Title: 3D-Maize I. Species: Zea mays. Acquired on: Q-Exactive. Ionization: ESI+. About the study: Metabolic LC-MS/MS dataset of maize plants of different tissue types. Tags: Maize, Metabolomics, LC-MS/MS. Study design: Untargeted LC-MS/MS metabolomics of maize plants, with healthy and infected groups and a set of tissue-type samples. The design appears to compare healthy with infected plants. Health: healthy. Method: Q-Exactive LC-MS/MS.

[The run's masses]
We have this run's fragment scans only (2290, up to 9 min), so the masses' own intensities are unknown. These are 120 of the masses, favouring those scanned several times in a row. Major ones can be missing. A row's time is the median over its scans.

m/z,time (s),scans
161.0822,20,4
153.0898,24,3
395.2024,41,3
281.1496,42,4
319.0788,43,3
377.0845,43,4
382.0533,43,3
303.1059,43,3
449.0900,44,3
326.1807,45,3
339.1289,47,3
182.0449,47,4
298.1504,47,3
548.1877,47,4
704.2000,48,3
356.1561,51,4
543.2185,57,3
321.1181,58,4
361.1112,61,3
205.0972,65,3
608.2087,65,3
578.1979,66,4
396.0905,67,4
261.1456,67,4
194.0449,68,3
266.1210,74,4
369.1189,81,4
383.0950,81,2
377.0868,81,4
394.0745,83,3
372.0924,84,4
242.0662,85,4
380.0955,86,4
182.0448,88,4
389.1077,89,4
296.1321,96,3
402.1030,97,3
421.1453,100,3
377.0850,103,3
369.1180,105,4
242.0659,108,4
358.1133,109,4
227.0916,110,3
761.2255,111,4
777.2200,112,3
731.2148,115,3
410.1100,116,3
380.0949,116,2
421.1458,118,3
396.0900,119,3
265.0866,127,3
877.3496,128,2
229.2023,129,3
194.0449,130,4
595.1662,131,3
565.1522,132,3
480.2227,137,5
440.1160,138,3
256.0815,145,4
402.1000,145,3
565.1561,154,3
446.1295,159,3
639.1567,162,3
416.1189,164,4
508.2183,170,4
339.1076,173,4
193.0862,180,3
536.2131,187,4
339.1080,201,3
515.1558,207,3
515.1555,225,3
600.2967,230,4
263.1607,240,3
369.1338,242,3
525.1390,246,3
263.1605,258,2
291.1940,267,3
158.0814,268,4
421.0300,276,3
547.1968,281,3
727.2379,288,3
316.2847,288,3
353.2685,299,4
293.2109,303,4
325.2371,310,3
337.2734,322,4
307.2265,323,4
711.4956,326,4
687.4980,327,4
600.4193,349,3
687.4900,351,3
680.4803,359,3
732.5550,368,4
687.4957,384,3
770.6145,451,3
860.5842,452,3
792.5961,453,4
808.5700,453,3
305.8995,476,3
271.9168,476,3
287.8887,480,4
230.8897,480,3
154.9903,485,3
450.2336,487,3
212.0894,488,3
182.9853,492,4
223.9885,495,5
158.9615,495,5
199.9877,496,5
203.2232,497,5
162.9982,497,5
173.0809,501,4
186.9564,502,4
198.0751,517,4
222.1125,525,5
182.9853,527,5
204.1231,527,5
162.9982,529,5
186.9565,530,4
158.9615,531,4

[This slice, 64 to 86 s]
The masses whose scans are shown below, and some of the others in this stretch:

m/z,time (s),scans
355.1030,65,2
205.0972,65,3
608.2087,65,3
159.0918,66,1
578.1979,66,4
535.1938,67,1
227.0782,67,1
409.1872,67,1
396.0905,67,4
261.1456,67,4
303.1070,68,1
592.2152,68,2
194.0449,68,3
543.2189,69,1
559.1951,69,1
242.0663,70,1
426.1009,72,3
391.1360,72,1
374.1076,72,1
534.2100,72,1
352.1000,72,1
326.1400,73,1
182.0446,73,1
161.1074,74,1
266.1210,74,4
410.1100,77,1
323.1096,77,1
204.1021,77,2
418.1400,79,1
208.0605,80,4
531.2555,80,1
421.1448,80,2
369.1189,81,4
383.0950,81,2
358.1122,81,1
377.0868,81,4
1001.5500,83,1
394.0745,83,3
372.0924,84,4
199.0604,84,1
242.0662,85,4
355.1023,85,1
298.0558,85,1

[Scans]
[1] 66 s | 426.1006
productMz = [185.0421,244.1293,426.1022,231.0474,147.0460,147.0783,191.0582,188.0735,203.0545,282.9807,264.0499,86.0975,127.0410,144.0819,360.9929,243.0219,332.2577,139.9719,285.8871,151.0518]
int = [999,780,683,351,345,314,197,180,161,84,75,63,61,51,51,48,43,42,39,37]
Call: Ion C16H21NNaO11+, likely [M+Na]+ of C16H21NO11; structure open. A better scan would help confirm this. Confidence 0.88.
Assigned peaks:
- 426.1022 = precursor
- 231.0474 = C7H12NaO7+
- 191.0582 = C10H9NO3+•
- 185.0421 = C6H10NaO5+
- 147.0783 = C8H12NaO+
- 144.0819 = C10H10N+
- 86.0975 = C5H12N+
Ranked candidates for C16H21NO11 [M+Na]+:
- COc1ccc2c(c1OC)OC(OC1OC(CO)C(O)C(O)C1O)C(=O)N2O (38%)
- COc1ccc2c(c1)OC(O)(C1(O)C(O)OC(CO)C(O)C1O)C(=O)N2OC (4%)
- COc1cc2c(cc1OC)N(O)C(=O)C(OC1OC(CO)C(O)C(O)C1O)O2 (in silico) (3%)
- COc1c(CO)ccc2c1OC(OC1OC(CO)C(O)C(O)C1O)C(=O)N2O (3%)
- not listed (52%)

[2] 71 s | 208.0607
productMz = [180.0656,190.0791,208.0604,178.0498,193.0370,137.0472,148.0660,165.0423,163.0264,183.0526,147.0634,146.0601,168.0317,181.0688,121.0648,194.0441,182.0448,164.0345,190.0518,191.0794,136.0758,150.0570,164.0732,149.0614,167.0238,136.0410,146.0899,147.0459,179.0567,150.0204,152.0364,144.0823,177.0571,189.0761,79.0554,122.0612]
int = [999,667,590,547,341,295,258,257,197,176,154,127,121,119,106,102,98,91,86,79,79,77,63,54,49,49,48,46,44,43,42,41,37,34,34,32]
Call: Ion formula probably C10H10NO4+. Confidence 0.63.
Assigned peaks:
- 208.0604 = precursor
- 193.0370 = C9H7NO4+•
- 183.0526 = C8H9NO4+•
- 182.0448 = C8H8NO4+ (loss of C2H2)
- 180.0656 = C9H10NO3+ (loss of CO)
- 178.0498 = C9H8NO3+ (loss of CH2O)
- 165.0423 = C8H7NO3+•
- 164.0345 = C8H6NO3+ (loss of C2H4O)
- 163.0264 = C8H5NO3+•
- 146.0601 = C9H8NO+ (loss of CH2O3)
- 137.0472 = C7H7NO2+•
- 136.0758 = C8H10NO+ (loss of C2O3)
- 121.0648 = C8H9O+ (loss of C2HNO3)

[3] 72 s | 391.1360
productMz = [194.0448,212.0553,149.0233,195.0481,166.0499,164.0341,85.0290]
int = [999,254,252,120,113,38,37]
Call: [M+NH4]+ of C15H19NO10; probably DIMBOA + O-Hex, COc1ccc2c(c1)OC(OC1OC(CO)C(O)C(O)C1O)C(=O)N2O or a near isomer. Confidence 0.86.
Assigned peaks:
- 212.0553 = C9H10NO5+
- 194.0448 = C9H8NO4+
- 166.0499 = C8H8NO3+
- 149.0233 = C8H5O3+

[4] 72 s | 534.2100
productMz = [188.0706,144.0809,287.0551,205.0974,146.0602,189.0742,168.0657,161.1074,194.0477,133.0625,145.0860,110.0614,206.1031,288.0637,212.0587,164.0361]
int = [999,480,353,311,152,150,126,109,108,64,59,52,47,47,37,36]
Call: Fragments with one fitting formula: 168.0657 C8H10NO3+, 161.1074 C10H13N2+, 144.0809 C10H10N+. No formula scored well. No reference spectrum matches.

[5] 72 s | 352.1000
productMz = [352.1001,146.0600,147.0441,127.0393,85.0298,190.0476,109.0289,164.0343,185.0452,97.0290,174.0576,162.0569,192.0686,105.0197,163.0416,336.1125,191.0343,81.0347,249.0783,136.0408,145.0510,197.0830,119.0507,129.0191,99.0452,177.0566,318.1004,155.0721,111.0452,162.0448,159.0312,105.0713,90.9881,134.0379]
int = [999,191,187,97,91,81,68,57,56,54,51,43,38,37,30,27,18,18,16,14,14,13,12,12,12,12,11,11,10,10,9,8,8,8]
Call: Ion C14H19NNaO8+, likely [M+Na]+ of C14H19NO8; structure open. A better scan would help confirm this. Confidence 0.86.
Assigned peaks:
- 352.1001 = precursor
- 191.0343 = C10H7O4+
- 190.0476 = C8H9NNaO3+
- 185.0452 = C8H9O5+
- 164.0343 = C8H6NO3+
- 147.0441 = C9H7O2+
- 146.0600 = C9H8NO+
- 129.0191 = C5H5O4+
- 127.0393 = C6H7O3+
- 111.0452 = C6H7O2+
- 109.0289 = C6H5O2+
- 99.0452 = C5H7O2+
- 97.0290 = C5H5O2+
- 81.0347 = C5H5O+
Ranked candidates for C14H19NO8 [M+Na]+:
- Lithospermoside, N#CC=C1C=CC(O)C(O)C1OC1OC(CO)C(O)C(O)C1O (10%)
- not listed (90%)

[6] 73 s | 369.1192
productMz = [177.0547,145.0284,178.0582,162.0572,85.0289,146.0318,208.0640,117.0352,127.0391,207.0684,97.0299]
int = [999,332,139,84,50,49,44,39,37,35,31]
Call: Ion formula probably C17H21O9+. Confidence 0.75.
Assigned peaks:
- 177.0547 = C10H9O3+
- 145.0284 = C9H5O2+
- 85.0289 = C4H5O2+
Ranked candidates for C17H20O9 [M+H]+:
- 3-O-Feruloylquinic acid, COc1cc(C=CC(=O)OC2CC(O)(C(=O)O)CC(O)C2O)ccc1O (16%)
- Methyl chlorogenate, COC(=O)C1(O)CC(O)C(O)C(OC(=O)C=Cc2ccc(O)c(O)c2)C1 (6%)
- not listed (78%)

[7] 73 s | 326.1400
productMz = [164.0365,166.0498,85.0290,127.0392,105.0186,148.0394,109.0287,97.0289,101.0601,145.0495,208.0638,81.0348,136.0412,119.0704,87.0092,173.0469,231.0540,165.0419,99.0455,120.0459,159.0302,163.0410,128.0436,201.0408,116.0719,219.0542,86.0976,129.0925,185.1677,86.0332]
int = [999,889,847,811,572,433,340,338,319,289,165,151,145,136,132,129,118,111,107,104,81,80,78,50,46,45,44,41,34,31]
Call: Fragments with one fitting formula: 127.0392 C6H7O3+, 119.0704 C5H11O3+, 109.0287 C6H5O2+, 105.0186 C3H5O4+, 101.0601 C5H9O2+, 97.0289 C5H5O2+, 85.0290 C4H5O2+. No formula scored well. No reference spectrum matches.

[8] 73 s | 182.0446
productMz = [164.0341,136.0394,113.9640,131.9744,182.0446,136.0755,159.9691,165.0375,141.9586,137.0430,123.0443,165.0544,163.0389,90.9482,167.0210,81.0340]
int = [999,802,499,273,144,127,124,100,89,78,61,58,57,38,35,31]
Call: [M+H]+ of C8H7NO4, probably DIBOA, O=C1C(O)Oc2ccccc2N1O. Confidence 0.75.
Assigned peaks:
- 182.0446 = precursor
- 164.0341 = C8H6NO3+ (loss of H2O)
- 136.0394 = C7H6NO2+ (loss of CH2O2)
- 123.0443 = C7H7O2+ (loss of CHNO2)
Ranked candidates for C8H7NO4 [M+H]+:
- DIBOA, O=C1C(O)Oc2ccccc2N1O (75%)
- O=C1Nc2ccc(O)cc2OC1O (4%)
- not listed (21%)

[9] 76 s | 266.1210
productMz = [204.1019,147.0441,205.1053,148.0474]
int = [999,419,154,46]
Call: Ion C14H20NO2S+, likely [M]+ of C14H20NO2S; structure open. Confidence 0.87.
Assigned peaks:
- 204.1019 = C12H14NO2+ (loss of C2H6S)
- 147.0441 = C9H7O2+
Ranked candidates for C14H20NO2S [M]+:
- C[S+](C)CCCNC(=O)C=Cc1ccc(O)cc1 (in silico) (24%)
- not listed (76%)

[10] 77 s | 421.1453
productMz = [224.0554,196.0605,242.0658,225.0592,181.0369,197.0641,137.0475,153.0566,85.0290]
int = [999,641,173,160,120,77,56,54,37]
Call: [M+NH4]+ of C16H21NO11; probably COc1ccc2c(c1OC)OC(OC1OC(CO)C(O)C(O)C1O)C(=O)N2O or a near isomer. Confidence 0.72. Likely class: Organooxygen compounds.
Assigned peaks:
- 242.0658 = C10H12NO6+
- 224.0554 = C10H10NO5+
- 196.0605 = C9H10NO4+
- 181.0369 = C8H7NO4+•

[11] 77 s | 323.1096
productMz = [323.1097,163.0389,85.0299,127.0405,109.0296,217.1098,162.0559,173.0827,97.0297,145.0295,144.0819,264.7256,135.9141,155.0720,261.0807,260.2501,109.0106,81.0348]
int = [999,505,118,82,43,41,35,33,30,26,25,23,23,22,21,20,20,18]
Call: Tentatively Salidroside, OCC1OC(OCCc2ccc(O)cc2)C(O)C(O)C1O or a related isomer (C14H20O7, [M+Na]+). This ion alone may not settle the call. Confidence 0.62.
Assigned peaks:
- 323.1097 = precursor
- 163.0389 = C9H7O3+
- 145.0295 = C9H5O2+
- 109.0296 = C6H5O2+
- 97.0297 = C5H5O2+

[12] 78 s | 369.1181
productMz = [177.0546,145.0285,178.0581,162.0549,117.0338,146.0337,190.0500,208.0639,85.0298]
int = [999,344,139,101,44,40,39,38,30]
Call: Ion formula probably C17H21O9+. Confidence 0.75.
Assigned peaks:
- 177.0546 = C10H9O3+
- 145.0285 = C9H5O2+
- 117.0338 = C8H5O+
Ranked candidates for C17H20O9 [M+H]+:
- 3-O-Feruloylquinic acid, COc1cc(C=CC(=O)OC2CC(O)(C(=O)O)CC(O)C2O)ccc1O (16%)
- Methyl chlorogenate, COC(=O)C1(O)CC(O)C(O)C(OC(=O)C=Cc2ccc(O)c(O)c2)C1 (6%)
- not listed (78%)

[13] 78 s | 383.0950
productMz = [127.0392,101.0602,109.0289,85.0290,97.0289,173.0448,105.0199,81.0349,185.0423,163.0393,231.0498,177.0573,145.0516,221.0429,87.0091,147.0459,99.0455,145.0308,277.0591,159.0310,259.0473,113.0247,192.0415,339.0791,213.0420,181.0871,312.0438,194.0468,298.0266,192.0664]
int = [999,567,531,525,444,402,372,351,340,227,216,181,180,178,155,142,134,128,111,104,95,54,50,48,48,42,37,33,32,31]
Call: Mass differences fit C6H10O5 to 221.0429. Fragments with one fitting formula: 145.0516 C7H5N4+, 127.0392 C6H7O3+, 109.0289 C6H5O2+, 101.0602 C5H9O2+, 97.0289 C5H5O2+, 85.0290 C4H5O2+. No formula scored well. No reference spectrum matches.

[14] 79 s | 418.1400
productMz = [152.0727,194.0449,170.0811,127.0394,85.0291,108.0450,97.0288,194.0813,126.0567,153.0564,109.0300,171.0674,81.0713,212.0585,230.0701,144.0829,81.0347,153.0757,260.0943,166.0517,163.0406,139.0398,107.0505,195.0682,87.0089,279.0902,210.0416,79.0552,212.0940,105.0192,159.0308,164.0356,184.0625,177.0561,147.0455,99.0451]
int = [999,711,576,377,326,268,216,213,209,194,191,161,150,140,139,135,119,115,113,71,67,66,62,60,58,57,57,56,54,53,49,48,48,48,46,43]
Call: Fragments with one fitting formula: 139.0398 C7H7O3+, 127.0394 C6H7O3+, 108.0450 C6H6NO+, 97.0288 C5H5O2+, 85.0291 C4H5O2+. No formula scored well. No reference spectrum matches.

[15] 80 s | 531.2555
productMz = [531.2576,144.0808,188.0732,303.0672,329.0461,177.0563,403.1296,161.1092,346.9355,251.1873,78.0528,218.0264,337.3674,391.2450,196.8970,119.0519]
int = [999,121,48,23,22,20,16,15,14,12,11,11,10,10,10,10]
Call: Ion C28H36N4NaO5+, likely [M+Na]+ of C28H36N4O5; structure open. This ion alone may not settle the call. Confidence 0.86.
Assigned peaks:
- 531.2576 = precursor
- 303.0672 = C19H11O4+
- 251.1873 = C13H23N4O+
- 177.0563 = C11H8NNa+•
- 144.0808 = C10H10N+

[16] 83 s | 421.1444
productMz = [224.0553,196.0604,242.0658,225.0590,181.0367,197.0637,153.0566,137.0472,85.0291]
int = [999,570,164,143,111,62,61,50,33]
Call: [M+NH4]+ of C16H21NO11; probably COc1ccc2c(c1OC)OC(OC1OC(CO)C(O)C(O)C1O)C(=O)N2O or a near isomer. Confidence 0.72. Likely class: Organooxygen compounds.
Assigned peaks:
- 242.0658 = C10H12NO6+
- 224.0553 = C10H10NO5+
- 196.0604 = C9H10NO4+
- 181.0367 = C8H7NO4+•

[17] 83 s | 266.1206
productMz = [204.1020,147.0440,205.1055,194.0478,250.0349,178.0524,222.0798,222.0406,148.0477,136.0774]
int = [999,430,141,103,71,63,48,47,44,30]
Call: Tentative formulas, best first: C14H20NO2S+, score 0.60. Top candidate: [M+H]+ of C14H19NO2S. Assuming C14H20NO2S+: assigned product ions: 204.1020 C12H14NO2+, 147.0440 C9H7O2+. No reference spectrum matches.

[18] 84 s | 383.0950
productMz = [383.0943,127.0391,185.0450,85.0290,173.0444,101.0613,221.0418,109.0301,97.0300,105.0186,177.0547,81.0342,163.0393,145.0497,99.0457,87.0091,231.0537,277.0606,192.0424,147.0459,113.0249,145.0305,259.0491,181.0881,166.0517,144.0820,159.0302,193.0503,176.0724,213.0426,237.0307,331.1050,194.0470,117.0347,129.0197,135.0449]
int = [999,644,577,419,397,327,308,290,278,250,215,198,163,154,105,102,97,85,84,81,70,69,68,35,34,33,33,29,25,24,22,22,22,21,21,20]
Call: Ion C15H20NaO10+, likely [M+Na]+ of C15H20O10; structure open. A better scan would help confirm this. Confidence 0.80.
Assigned peaks:
- 383.0943 = precursor
- 221.0418 = C9H10NaO5+
- 193.0503 = C10H9O4+
- 192.0424 = C10H8O4+•
- 185.0450 = C8H9O5+
- 177.0547 = C10H9O3+
- 173.0444 = C7H9O5+
- 163.0393 = C9H7O3+
- 159.0302 = C6H7O5+
- 145.0497 = C6H9O4+
- 127.0391 = C6H7O3+
- 105.0186 = C3H5O4+
- 85.0290 = C4H5O2+
- 81.0342 = C5H5O+
Ranked candidates for C15H20O10 [M+Na]+:
- Glucosyringic acid, COc1cc(C(=O)O)cc(OC)c1OC1OC(CO)C(O)C(O)C1O (4%)
- Benzoic acid + 1O, 2MeO, O-Hex, COc1cc(C(=O)OC2OC(CO)C(O)C(O)C2O)cc(OC)c1O (3%)
- COc1cc(C(=O)O)cc(CO)c1OC1OC(CO)C(O)C(O)C1O (3%)
- not listed (90%)

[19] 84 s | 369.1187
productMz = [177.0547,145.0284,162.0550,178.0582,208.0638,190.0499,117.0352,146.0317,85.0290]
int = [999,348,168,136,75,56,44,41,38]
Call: Ion formula probably C17H21O9+. Confidence 0.75.
Assigned peaks:
- 177.0547 = C10H9O3+
- 145.0284 = C9H5O2+
Ranked candidates for C17H20O9 [M+H]+:
- 3-O-Feruloylquinic acid, COc1cc(C=CC(=O)OC2CC(O)(C(=O)O)CC(O)C2O)ccc1O (16%)
- Methyl chlorogenate, COC(=O)C1(O)CC(O)C(O)C(OC(=O)C=Cc2ccc(O)c(O)c2)C1 (6%)
- not listed (78%)

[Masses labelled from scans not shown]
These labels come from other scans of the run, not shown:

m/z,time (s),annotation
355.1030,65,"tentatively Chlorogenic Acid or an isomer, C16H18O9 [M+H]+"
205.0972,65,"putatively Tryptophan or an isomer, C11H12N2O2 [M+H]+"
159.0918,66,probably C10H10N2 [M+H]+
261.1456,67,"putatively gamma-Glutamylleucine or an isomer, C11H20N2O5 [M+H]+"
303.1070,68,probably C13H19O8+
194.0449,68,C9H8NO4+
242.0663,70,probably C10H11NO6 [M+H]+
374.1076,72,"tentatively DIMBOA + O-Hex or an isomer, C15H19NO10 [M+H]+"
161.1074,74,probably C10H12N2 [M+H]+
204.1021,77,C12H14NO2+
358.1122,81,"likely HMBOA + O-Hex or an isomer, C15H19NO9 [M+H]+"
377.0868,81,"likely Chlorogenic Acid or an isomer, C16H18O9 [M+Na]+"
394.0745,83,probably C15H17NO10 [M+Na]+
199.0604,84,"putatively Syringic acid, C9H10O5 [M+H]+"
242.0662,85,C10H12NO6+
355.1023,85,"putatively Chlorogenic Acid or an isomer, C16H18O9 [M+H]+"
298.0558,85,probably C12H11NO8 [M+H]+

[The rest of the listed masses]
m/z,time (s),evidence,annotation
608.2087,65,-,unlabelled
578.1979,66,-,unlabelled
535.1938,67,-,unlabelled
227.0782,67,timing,probably [M+Na]+ of the molecule that gives 205.0972 (putatively Tryptophan or an isomer)
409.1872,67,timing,probably [2M+H]+ of the molecule that gives 205.0972 (putatively Tryptophan or an isomer)
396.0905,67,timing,probably [M+Na]+ of the molecule that gives 391.1360 (likely DIMBOA + O-Hex or an isomer)
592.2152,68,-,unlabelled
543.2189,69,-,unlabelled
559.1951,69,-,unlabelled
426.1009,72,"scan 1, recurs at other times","probably C16H21NO11 [M+Na]+ (perhaps background, or a peak's tail)"
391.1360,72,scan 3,"likely DIMBOA + O-Hex or an isomer, C15H19NO10 [M+NH4]+"
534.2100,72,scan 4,unlabelled
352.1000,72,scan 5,probably C14H19NO8 [M+Na]+
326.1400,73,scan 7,unlabelled
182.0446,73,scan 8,"likely DIBOA, C8H7NO4 [M+H]+"
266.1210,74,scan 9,probably C14H20NO2S [M]+
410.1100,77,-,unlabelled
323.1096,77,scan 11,"tentatively Salidroside or an isomer, C14H20O7 [M+Na]+"
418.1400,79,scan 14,unlabelled
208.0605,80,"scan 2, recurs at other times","tentatively C10H10NO4+ (perhaps background, or a peak's tail)"
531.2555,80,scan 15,probably C28H36N4O5 [M+Na]+
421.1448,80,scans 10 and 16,"likely COc1ccc2c(c1OC)OC(OC1OC(CO)C(O)C(O)C1O)C(=O)N2O or an isomer, C16H21NO11 [M+NH4]+"
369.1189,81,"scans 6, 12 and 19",tentatively C17H21O9+
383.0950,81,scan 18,probably C15H20O10 [M+Na]+
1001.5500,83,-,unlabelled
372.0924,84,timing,probably [M+H]+ of the molecule that gives 394.0745 (C15H17NO10)

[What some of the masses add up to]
- At 65 s, 3 masses probably come from one molecule, putatively Tryptophan or an isomer (C11H12N2O2): 205.0972 [M+H]+, 227.0782 [M+Na]+ and 409.1872 [2M+H]+.
- At 72 s, 2 masses probably come from one molecule, likely DIMBOA + O-Hex or an isomer (C15H19NO10): 391.1360 [M+NH4]+ and 396.0905 [M+Na]+.
- At 83 s, 2 masses probably come from one molecule, C15H17NO10: 394.0745 [M+Na]+ and 372.0924 [M+H]+.